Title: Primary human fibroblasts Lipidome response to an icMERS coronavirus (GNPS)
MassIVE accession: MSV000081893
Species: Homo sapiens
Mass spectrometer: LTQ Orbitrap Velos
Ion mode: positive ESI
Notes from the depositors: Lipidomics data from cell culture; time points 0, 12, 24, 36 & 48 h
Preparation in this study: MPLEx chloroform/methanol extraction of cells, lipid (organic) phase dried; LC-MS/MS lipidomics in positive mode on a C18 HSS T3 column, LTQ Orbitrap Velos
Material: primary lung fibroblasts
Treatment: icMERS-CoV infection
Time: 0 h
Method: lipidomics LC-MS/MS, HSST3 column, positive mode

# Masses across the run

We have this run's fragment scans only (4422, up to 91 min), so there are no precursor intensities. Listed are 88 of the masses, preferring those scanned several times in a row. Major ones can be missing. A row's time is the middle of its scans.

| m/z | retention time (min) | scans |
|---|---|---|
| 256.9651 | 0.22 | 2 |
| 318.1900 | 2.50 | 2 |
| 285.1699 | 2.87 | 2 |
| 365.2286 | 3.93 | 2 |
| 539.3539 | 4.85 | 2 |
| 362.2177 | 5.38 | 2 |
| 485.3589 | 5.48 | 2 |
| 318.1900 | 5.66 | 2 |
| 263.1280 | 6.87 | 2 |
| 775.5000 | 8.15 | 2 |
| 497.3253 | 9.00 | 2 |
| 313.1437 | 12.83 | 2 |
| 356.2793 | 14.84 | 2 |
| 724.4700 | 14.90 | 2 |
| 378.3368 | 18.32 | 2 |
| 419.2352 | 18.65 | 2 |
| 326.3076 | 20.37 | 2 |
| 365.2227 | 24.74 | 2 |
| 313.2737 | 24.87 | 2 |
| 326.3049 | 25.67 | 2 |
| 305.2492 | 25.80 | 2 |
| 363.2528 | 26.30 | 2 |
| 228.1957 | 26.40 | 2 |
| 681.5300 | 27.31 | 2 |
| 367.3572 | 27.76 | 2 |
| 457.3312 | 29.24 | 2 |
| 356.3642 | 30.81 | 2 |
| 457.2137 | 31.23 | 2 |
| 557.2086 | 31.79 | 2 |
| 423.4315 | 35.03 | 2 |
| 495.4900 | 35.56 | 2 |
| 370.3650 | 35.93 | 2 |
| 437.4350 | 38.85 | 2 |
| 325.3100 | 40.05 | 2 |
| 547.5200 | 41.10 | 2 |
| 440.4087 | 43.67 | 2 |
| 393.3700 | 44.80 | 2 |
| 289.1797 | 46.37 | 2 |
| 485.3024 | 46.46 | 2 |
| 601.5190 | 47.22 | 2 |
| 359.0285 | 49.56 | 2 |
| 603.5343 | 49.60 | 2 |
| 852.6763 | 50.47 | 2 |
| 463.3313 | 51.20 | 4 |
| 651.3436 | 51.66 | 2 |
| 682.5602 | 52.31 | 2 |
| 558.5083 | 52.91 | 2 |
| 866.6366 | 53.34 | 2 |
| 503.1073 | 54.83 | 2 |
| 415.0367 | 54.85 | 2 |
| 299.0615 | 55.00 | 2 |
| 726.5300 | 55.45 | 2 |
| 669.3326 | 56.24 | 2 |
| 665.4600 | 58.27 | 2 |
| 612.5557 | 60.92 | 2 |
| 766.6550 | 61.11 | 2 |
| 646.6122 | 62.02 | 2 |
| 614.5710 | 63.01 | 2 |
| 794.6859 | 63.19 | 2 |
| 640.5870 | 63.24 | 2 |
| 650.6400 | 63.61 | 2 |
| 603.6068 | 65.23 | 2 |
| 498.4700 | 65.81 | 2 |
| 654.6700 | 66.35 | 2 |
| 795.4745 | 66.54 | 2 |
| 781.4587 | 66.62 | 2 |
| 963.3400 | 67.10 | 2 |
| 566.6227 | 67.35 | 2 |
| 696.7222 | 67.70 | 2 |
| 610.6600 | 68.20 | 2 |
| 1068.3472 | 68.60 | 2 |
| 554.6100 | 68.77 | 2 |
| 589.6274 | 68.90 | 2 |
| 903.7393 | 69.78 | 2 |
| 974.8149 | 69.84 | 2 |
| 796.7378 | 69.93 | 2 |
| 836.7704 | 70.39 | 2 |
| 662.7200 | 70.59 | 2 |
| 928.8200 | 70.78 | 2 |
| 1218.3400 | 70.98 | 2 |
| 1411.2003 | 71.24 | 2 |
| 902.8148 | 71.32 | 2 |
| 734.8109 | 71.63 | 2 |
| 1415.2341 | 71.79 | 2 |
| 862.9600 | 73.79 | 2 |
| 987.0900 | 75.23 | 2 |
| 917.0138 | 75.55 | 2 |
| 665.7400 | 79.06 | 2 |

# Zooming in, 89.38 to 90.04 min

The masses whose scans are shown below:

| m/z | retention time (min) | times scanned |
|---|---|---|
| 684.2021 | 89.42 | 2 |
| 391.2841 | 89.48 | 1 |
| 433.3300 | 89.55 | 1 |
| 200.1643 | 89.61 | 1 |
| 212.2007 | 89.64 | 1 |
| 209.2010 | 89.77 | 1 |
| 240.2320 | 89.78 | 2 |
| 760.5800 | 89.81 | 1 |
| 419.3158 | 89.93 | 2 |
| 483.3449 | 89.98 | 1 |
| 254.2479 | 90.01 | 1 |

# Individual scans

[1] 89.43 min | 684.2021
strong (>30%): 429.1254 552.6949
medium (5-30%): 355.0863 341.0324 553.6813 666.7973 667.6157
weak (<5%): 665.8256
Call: Likely siloxane background ion. A better scan would help confirm this.

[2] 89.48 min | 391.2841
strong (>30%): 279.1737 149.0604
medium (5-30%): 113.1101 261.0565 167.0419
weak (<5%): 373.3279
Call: Ion formula probably C24H39O4+. Some main peaks are unassigned, so the spectrum may be mixed.

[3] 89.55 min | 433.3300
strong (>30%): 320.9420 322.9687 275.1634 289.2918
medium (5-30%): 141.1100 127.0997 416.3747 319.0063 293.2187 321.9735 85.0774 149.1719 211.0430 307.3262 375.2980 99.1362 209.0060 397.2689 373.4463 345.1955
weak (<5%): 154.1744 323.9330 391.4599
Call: Ion formula probably C27H45O4+. Some main peaks are unassigned, so the spectrum may be mixed.

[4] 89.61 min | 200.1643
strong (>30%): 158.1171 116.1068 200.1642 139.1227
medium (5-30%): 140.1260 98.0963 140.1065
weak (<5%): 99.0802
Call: Likely formula C11H21NO2 ([M+H]+, ion C11H22NO2+).
Assigned peaks:
98.0963 C6H12N+
116.1068 C6H14NO+ (loss of C5H8O)
140.1065 C8H14NO+ (loss of C3H8O)
158.1171 C8H16NO2+ (loss of C3H6)
200.1642 C11H22NO2+ precursor

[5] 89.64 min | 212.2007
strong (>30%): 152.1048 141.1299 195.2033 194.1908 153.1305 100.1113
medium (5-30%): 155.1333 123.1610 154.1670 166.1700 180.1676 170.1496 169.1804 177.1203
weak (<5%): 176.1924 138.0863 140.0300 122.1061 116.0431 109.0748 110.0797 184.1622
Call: Ion formula probably C13H26NO+. Some main peaks are unassigned, so the spectrum may be mixed.

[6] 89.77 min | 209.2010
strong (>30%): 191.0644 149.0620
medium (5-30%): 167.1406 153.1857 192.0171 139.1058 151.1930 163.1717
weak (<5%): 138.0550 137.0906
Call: Composition C13H25N2+; not identified further. A better scan would help confirm this. Some main peaks are unassigned, so the spectrum may be mixed.

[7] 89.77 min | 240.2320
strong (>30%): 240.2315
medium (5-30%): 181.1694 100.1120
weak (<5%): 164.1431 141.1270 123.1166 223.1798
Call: Ion formula probably C15H30NO+.

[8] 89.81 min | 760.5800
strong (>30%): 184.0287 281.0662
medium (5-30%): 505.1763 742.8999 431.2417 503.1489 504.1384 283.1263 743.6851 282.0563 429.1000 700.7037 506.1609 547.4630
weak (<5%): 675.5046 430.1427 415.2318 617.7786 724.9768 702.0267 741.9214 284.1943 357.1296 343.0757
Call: Ion formula probably C42H83NO8P+. A better scan would help confirm this.

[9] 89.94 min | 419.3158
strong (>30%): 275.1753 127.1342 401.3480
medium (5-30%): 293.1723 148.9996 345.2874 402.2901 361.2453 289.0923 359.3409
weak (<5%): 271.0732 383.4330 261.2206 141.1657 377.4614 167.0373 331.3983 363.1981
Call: Ion formula probably C26H43O4+. A better scan would help confirm this. Some main peaks are unassigned, so the spectrum may be mixed.

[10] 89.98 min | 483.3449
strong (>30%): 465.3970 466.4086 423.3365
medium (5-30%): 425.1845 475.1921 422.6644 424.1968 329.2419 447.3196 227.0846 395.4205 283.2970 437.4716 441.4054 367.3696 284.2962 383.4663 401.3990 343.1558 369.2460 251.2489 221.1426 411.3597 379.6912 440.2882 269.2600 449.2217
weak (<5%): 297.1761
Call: Ion formula probably C29H48NaO4+. Another ion of the same compound would help confirm this.

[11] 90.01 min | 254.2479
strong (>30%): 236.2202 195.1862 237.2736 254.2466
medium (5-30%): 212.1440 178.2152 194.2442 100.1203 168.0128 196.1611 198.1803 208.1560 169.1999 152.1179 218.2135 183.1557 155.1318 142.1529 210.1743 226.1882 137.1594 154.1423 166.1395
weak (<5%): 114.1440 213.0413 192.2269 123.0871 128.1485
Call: Ion formula probably C16H32NO+. A better scan would help confirm this. Some main peaks are unassigned, so the spectrum may be mixed.

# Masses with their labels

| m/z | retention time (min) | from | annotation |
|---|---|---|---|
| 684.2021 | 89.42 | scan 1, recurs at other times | probably a siloxane background ion (perhaps background, or a peak's tail) |
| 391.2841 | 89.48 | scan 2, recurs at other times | tentatively C24H39O4+ (the spectrum may be mixed) (perhaps background, or a peak's tail) |
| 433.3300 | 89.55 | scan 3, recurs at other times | tentatively C27H45O4+ (the spectrum may be mixed) (perhaps background, or a peak's tail) |
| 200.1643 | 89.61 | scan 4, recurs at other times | probably C11H21NO2 [M+H]+ (perhaps background, or a peak's tail) |
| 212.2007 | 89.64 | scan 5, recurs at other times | tentatively C13H26NO+ (the spectrum may be mixed) (perhaps background, or a peak's tail) |
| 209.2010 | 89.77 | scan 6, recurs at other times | probably C13H25N2+ (the spectrum may be mixed) (perhaps background, or a peak's tail) |
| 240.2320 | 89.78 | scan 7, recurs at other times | tentatively C15H30NO+ (perhaps background, or a peak's tail) |
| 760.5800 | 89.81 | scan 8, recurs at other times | tentatively C42H83NO8P+ (perhaps background, or a peak's tail) |
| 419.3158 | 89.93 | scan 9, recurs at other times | tentatively C26H43O4+ (the spectrum may be mixed) (perhaps background, or a peak's tail) |
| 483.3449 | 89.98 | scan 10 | tentatively C29H48NaO4+ |
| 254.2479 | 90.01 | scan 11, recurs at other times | tentatively C16H32NO+ (the spectrum may be mixed) (perhaps background, or a peak's tail) |